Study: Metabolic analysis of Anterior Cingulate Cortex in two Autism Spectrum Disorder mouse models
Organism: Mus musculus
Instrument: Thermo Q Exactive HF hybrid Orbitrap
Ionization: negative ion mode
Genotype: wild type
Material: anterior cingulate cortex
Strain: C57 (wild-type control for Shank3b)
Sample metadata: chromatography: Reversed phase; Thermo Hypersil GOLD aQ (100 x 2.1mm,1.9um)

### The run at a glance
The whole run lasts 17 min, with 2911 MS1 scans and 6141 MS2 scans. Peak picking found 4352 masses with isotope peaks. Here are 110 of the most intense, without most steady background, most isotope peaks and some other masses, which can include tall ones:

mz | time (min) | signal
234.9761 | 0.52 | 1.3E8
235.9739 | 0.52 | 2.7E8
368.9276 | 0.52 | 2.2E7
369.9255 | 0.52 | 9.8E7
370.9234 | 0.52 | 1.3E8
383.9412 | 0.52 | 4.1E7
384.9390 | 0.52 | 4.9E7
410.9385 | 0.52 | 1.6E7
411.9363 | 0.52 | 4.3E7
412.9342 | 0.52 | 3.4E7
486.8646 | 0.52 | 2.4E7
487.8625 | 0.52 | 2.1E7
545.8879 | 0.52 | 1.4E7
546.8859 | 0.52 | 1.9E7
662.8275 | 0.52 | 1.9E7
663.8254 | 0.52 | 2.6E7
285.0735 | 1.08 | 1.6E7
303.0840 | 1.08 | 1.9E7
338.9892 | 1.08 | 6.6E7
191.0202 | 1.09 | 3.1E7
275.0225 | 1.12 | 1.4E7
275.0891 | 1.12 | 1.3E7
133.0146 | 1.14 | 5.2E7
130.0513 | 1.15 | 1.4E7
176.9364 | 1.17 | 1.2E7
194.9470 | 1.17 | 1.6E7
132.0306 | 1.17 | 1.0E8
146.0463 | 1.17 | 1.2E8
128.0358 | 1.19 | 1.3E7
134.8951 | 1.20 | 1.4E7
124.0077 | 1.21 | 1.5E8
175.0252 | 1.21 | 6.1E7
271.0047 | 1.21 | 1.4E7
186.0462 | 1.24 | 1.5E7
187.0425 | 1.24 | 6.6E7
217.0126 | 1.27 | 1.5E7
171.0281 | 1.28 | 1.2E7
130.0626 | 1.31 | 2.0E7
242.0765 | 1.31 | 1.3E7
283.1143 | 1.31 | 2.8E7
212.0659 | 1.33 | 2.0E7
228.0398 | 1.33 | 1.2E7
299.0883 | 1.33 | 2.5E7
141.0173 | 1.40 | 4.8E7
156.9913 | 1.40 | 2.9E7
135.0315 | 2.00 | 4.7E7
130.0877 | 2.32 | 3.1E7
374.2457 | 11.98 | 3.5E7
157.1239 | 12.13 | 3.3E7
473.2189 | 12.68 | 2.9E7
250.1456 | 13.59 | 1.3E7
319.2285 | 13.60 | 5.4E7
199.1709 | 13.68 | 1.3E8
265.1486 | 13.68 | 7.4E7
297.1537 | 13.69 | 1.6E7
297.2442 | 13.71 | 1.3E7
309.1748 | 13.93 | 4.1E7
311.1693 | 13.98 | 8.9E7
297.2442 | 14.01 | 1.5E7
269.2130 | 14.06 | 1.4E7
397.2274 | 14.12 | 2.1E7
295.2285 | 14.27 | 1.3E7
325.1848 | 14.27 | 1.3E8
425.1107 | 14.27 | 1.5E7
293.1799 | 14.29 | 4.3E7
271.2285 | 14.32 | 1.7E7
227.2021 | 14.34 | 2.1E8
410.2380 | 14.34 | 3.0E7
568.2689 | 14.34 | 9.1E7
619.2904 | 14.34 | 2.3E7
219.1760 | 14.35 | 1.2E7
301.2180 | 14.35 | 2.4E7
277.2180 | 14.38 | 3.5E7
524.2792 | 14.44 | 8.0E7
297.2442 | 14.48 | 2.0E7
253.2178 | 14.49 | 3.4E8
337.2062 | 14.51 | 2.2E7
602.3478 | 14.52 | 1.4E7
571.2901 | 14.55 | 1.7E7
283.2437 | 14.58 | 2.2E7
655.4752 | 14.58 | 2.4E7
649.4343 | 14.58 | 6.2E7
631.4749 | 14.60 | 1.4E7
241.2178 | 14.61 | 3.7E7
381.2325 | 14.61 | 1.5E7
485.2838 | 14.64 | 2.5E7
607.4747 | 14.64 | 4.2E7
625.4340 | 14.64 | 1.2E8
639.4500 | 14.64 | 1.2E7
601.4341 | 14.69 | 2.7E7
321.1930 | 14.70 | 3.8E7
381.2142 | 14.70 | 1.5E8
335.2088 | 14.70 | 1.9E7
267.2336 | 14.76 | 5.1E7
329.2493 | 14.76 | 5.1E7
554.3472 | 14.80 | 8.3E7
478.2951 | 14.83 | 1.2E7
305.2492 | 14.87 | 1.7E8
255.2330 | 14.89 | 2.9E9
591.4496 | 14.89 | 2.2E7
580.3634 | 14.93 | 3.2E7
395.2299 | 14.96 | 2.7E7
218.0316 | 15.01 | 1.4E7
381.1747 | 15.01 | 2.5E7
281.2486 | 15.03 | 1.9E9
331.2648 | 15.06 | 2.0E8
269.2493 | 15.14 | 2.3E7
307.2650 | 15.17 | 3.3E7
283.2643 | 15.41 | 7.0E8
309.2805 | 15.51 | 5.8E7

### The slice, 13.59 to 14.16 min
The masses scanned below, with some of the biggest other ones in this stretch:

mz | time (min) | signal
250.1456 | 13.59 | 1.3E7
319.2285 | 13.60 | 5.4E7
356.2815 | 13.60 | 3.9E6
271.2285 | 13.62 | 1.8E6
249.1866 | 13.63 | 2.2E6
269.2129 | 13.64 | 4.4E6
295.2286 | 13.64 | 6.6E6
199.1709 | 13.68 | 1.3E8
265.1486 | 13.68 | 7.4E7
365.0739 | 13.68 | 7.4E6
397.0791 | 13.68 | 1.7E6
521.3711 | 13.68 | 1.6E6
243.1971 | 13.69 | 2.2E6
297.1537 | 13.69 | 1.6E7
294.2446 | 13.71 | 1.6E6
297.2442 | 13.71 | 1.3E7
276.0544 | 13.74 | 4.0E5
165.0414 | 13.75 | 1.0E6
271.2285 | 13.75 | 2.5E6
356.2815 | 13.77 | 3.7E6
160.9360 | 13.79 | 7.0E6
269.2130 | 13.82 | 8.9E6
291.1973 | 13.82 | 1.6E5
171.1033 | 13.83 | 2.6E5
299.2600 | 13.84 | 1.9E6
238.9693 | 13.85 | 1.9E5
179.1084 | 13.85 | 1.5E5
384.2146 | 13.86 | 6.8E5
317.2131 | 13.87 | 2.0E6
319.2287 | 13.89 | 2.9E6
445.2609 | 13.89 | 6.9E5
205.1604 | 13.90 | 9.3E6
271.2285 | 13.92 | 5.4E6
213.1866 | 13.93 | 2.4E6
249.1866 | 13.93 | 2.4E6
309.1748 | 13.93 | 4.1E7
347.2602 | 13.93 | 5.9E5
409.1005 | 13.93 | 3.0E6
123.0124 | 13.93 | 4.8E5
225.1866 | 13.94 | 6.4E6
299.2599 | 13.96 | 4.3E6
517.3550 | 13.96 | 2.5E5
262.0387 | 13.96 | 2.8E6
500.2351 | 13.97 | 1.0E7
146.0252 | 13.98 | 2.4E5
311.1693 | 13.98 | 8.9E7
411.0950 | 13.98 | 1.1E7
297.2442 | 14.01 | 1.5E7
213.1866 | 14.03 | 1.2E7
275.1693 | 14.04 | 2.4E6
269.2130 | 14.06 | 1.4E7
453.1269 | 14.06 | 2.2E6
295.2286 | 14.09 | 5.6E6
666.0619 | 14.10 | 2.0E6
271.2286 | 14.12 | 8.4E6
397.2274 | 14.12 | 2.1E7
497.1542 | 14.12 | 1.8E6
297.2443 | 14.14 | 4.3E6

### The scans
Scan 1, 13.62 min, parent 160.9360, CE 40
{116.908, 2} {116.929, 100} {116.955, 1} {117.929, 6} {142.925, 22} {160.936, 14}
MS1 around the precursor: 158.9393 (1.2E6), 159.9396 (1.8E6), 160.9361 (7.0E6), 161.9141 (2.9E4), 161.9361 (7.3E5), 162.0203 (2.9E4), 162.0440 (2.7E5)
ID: Reads as inorganic or metal-containing ion.

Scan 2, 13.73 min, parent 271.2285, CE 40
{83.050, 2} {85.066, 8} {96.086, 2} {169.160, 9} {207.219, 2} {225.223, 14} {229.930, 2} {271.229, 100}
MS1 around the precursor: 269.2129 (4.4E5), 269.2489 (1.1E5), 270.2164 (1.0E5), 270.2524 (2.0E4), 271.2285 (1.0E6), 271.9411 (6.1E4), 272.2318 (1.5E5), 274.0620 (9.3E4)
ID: The ion is C16H31O3-. Likely class: Fatty Acyls.
Peak formulas, by exact mass: m/z 271.229 C16H31O3- (precursor) | m/z 225.223 C15H29O- (loss of CH2O2) | m/z 169.160 C11H21O- | m/z 85.066 C5H9O- | m/z 83.050 C5H7O-

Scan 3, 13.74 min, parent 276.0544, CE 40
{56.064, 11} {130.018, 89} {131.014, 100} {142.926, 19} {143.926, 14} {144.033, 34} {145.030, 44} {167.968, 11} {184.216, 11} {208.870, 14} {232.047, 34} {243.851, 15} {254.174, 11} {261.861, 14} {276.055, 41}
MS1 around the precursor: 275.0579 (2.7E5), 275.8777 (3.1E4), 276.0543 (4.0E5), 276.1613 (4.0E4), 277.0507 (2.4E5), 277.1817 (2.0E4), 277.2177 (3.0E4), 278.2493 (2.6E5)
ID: Tentative formulas, best first: C13H11ClN3O2-, score 0.08. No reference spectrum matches.

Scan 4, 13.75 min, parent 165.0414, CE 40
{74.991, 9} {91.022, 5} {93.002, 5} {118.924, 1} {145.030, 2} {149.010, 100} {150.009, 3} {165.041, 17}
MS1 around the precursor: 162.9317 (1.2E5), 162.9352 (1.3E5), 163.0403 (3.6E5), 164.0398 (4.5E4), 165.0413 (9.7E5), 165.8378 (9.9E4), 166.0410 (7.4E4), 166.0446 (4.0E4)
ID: Tentative formulas, best first: C6H13OS2-, score 0.39. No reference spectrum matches.

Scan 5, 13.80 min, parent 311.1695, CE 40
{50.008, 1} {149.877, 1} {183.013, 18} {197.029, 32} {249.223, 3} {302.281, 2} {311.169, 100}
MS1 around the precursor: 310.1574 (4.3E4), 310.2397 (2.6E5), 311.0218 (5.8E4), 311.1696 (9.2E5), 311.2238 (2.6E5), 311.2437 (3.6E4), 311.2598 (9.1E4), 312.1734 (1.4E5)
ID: C17H27O3S-; most likely C17H28O3S as [M-H]-. No structure assigned. Likely class: Benzene and substituted derivatives.
Peak formulas, by exact mass: m/z 311.169 C17H27O3S- (precursor) | m/z 197.029 C9H9O3S- | m/z 183.013 C8H7O3S-
Ranked candidates for C17H28O3S [M-H]-: 4-undecan-3-ylbenzenesulfonic acid, CCCCCCCCC(CC)c1ccc(S(=O)(=O)O)cc1: 5% | 4-undecan-4-ylbenzenesulfonic acid, CCCCCCCC(CCC)c1ccc(S(=O)(=O)O)cc1 (in silico): 4% | C11-LAS, CCCCCCC(CCCC)c1ccc(S(=O)(=O)O)cc1: 3% | other: 88%

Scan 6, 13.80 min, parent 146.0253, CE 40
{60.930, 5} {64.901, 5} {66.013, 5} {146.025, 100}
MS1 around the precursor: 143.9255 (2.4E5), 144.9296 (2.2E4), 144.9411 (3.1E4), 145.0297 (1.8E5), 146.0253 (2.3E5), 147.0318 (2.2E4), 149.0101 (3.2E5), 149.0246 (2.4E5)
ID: C8H4NO2-; most likely C8H5NO2 as [M-H]-. No structure assigned.

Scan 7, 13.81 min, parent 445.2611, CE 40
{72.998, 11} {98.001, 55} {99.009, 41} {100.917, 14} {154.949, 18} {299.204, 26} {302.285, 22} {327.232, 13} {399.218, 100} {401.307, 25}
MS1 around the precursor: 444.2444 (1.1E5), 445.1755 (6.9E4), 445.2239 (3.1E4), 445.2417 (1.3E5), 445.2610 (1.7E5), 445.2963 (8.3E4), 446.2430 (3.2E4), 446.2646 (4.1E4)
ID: C26H37O6-; most likely C26H38O6 as [M-H]-. No structure assigned. The spectrum may be mixed.
Peak formulas, by exact mass: m/z 399.218 C24H31O5- (loss of C2H6O) | m/z 99.009 C4H3O3- | m/z 98.001 C4H2O3-•
Ranked candidates for C26H38O6 [M-H]-: CCOC(=O)C1C2CC3C4(C)CCCC(C)(C(=O)O)C4CCC3(C=C2C(C)C)C1C(=O)O: 43% | CCOC(=O)C1C(C(=O)O)C2CC3C4(C)CCCC(C)(C(=O)O)C4CCC13C=C2C(C)C (in silico): 3% | other: 54%

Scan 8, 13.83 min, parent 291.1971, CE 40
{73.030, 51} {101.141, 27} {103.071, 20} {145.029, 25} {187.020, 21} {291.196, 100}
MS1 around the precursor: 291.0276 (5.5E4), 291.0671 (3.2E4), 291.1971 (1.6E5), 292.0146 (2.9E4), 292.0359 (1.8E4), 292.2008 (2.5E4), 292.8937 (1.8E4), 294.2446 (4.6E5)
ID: The ion is C18H27O3-. A better scan would help confirm this.

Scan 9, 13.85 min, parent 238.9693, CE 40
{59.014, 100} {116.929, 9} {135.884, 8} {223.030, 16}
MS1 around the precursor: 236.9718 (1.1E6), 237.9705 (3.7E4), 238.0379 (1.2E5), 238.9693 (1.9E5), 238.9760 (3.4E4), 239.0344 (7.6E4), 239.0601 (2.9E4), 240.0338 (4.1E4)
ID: Tentatively Sulfanegen, O=C(O)C1(O)CSC(O)(C(=O)O)CS1 (C6H8O6S2, [M-H]-). A better scan would help confirm this.
Peak formulas, by exact mass: m/z 59.014 C2H3O2-
Ranked candidates for C6H8O6S2 [M-H]-: Sulfanegen, O=C(O)C1(O)CSC(O)(C(=O)O)CS1: 50% | 5-formyloxy-2,5-dihydroxy-1,4-dithiane-2-carboxylic acid, O=COC1(O)CSC(O)(C(=O)O)CS1: 8% | other: 42%

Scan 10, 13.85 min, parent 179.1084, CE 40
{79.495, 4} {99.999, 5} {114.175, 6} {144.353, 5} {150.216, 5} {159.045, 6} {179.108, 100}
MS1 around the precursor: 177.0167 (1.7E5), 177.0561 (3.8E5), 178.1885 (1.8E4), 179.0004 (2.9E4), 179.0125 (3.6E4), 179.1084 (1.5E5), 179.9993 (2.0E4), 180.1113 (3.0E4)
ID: Tentative composition C11H15O2-. A better scan would help confirm this.

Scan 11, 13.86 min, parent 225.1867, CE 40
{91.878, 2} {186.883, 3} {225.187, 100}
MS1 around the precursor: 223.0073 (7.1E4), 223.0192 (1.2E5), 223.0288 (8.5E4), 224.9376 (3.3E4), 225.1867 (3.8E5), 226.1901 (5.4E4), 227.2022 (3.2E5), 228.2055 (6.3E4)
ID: The ion is C14H25O2-. Another ion of the same compound would help confirm this.

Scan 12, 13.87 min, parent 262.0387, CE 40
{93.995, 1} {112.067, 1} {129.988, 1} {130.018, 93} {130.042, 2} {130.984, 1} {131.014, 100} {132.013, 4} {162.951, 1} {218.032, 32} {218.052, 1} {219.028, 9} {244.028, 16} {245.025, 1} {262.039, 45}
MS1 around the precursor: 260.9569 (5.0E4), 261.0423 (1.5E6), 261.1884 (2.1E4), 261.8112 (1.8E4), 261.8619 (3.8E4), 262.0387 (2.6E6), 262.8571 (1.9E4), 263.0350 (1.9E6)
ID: Reads as metal adduct ion.

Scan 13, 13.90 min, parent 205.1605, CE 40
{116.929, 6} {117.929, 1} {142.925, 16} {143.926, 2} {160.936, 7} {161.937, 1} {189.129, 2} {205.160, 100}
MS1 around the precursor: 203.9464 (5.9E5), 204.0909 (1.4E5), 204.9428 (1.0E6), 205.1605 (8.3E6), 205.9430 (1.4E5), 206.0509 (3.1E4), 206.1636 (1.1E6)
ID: Tentative composition C14H21O-.

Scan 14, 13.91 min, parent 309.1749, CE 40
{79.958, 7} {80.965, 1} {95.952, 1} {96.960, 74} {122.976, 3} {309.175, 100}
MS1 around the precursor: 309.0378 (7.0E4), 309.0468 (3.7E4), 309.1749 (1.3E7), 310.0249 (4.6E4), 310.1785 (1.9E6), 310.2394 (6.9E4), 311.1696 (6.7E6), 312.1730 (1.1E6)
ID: Likely C12-ae1s (tentative), CCCCCCCCCCCCOCCOS(=O)(=O)O or a close isomer (C14H30O5S, [M-H]-). Likely class: Organic sulfuric acids and derivatives.
Peak formulas, by exact mass: m/z 309.175 C14H29O5S- (precursor) | m/z 96.960 HO4S-

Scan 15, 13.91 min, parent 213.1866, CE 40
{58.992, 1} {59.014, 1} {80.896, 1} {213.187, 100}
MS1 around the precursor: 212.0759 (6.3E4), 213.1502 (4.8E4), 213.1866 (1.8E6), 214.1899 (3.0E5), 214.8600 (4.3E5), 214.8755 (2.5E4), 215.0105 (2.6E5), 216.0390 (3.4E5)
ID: C13H25O2-; most likely C13H26O2 as [M-H]-. No structure assigned.

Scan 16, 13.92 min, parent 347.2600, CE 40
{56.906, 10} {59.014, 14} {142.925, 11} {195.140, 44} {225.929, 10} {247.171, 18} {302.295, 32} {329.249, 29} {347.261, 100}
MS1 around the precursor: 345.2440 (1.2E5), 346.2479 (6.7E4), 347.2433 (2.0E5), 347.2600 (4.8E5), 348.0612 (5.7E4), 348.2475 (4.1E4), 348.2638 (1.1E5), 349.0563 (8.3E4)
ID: C22H35O3-; most likely C22H36O3 as [M-H]-. No structure assigned. A better scan would help confirm this.
Peak formulas, by exact mass: m/z 347.261 C22H35O3- (precursor) | m/z 329.249 C22H33O2- (loss of H2O) | m/z 247.171 C16H23O2- | m/z 195.140 C12H19O2- | m/z 59.014 C2H3O2-
Ranked candidates for C22H36O3 [M-H]-: CCCCCC(O)C=CC1CC2CC(C2)C1CC=CCCCC(=O)O: 35% | CCCCCC(O)C=CC1C2CCC(C2)C1CC=CCCCC(=O)O: 3% | other: 62%

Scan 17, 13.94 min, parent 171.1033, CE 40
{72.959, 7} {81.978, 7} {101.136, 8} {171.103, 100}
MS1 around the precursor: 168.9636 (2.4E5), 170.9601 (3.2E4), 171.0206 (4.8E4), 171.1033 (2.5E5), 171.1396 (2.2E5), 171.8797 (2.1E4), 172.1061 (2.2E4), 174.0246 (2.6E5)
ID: Tentative composition C9H15O3-. The spectrum may be mixed.

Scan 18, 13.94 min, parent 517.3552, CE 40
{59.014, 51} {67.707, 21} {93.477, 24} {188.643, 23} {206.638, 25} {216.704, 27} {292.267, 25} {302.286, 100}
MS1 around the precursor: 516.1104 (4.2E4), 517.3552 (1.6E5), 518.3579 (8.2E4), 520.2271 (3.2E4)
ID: Tentative composition C31H49O6-. Much of the strong signal is not assigned to this ion.

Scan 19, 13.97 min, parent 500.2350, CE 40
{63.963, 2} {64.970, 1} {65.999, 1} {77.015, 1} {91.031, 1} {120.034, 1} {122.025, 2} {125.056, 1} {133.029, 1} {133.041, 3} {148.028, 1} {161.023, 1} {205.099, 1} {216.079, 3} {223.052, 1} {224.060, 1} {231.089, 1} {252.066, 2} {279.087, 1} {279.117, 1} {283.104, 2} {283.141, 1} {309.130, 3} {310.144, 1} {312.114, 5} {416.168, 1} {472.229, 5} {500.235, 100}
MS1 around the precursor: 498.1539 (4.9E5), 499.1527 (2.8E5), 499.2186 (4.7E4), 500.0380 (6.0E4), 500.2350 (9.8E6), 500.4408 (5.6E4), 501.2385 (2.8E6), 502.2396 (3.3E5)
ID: Tentatively CCCCC(CC)CNS(=O)(=O)c1ccc(N=Nc2c(C)c(C#N)c(O)n(CCCC)c2=O)cc1 or a related isomer (C25H35N5O4S, [M-H]-). Likely class: Pyridines and derivatives.
Peak formulas, by exact mass: m/z 500.235 C25H34N5O4S- (precursor) | m/z 416.168 C24H24N4OS-• | m/z 312.114 C12H18N5O3S- | m/z 310.144 C17H18N4O2-• | m/z 283.141 C18H21NS-• | m/z 283.104 C17H17NOS-• | m/z 279.117 C14H19N2O2S- | m/z 252.066 C13H8N4O2-• | m/z 231.089 C11H11N4O2- | m/z 205.099 C11H13N2O2- | m/z 148.028 C7H4N2O2-• | m/z 133.041 C7H5N2O- | m/z 122.025 C6H4NO2- | m/z 120.034 C6H4N2O-• | m/z 91.031 C5H3N2- | m/z 77.015 C4HN2- | m/z 65.999 C3NO- | m/z 64.970 HO2S-
Ranked candidates for C25H35N5O4S [M-H]-: CCCCC(CC)CNS(=O)(=O)c1ccc(N=Nc2c(C)c(C#N)c(O)n(CCCC)c2=O)cc1: 39% | other: 61%

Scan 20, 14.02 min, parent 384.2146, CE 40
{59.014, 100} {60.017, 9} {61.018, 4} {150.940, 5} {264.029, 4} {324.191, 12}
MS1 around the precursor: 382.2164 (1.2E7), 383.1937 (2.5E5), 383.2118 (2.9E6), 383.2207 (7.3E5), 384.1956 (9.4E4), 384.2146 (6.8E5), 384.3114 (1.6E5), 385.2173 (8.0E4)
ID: Tentative formulas, best first: C18H30N3O6-, score 0.09. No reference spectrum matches.

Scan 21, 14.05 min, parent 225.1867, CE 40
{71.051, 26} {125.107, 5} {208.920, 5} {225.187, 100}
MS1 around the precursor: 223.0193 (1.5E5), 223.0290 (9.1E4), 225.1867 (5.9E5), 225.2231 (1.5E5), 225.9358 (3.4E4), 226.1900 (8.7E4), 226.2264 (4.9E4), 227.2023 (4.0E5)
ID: The ion is C14H25O2-.
Peak formulas, by exact mass: m/z 225.187 C14H25O2- (precursor) | m/z 71.051 C4H7O-

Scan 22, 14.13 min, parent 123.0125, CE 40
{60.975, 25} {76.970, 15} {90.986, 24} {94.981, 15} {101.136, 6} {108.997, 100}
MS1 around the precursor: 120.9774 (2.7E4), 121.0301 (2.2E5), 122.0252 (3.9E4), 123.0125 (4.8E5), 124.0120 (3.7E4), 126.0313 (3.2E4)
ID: Tentative composition C3H7O3S-.
Peak formulas, by exact mass: m/z 108.997 C2H5O3S- (loss of CH2) | m/z 94.981 CH3O3S- (loss of C2H4) | m/z 90.986 C2H3O2S- (loss of CH4O) | m/z 76.970 CHO2S- (loss of C2H6O) | m/z 60.975 CHOS- (loss of C2H6O2)

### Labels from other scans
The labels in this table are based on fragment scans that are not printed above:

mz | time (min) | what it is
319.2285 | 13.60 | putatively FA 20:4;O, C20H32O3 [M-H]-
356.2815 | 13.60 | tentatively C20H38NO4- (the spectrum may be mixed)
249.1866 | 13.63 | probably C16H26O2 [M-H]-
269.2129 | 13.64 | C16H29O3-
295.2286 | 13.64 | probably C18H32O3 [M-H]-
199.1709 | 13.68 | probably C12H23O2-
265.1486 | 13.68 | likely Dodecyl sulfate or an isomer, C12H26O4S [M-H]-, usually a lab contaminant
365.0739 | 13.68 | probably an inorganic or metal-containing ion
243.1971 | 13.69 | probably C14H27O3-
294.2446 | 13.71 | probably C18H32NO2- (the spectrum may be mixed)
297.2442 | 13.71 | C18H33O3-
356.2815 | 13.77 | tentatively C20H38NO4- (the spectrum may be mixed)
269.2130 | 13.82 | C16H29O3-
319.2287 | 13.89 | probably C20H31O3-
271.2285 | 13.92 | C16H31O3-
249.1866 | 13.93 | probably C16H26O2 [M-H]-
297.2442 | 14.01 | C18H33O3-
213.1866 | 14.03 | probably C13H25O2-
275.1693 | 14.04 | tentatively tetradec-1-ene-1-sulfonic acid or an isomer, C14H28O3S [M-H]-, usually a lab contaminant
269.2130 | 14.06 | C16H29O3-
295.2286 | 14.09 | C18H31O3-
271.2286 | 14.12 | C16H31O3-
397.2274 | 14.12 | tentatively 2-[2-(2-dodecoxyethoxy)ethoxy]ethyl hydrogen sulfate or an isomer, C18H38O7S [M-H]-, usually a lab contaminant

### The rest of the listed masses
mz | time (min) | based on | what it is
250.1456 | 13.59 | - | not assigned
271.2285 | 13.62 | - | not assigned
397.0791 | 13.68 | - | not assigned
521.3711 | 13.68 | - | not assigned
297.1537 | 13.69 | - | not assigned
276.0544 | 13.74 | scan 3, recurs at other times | not assigned (perhaps background, or a peak's tail)
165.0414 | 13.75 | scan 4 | not assigned
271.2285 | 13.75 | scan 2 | C16H31O3-
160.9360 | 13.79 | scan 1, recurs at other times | probably an inorganic or metal-containing ion (perhaps background, or a peak's tail)
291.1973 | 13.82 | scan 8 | probably C18H27O3-
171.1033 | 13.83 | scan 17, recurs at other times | tentatively C9H15O3- (the spectrum may be mixed) (perhaps background, or a peak's tail)
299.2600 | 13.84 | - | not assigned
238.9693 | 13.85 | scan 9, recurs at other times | tentatively Sulfanegen, C6H8O6S2 [M-H]- (perhaps background, or a peak's tail)
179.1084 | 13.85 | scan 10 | tentatively C11H15O2-
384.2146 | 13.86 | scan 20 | not assigned
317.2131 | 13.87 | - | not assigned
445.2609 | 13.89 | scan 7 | probably C26H38O6 [M-H]- (the spectrum may be mixed)
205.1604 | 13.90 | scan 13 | tentatively C14H21O-
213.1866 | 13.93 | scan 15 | probably C13H26O2 [M-H]-
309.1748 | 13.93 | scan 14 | likely C12-ae1s (tentative) or an isomer, C14H30O5S [M-H]-, usually a lab contaminant
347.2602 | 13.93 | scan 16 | probably C22H36O3 [M-H]-
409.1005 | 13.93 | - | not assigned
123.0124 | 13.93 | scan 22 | tentatively C3H7O3S-
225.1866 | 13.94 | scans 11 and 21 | probably C14H25O2-
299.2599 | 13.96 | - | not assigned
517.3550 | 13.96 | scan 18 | tentatively C31H49O6- (the spectrum may be mixed)
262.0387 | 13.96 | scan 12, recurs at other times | probably a metal adduct ion (perhaps background, or a peak's tail)
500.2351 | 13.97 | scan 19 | tentatively CCCCC(CC)CNS(=O)(=O)c1ccc(N=Nc2c(C)c(C#N)c(O)n(CCCC)c2=O)cc1 or an isomer, C25H35N5O4S [M-H]-
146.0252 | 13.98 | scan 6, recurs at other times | probably C8H5NO2 [M-H]- (perhaps background, or a peak's tail)
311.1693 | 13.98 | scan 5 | probably C17H28O3S [M-H]-
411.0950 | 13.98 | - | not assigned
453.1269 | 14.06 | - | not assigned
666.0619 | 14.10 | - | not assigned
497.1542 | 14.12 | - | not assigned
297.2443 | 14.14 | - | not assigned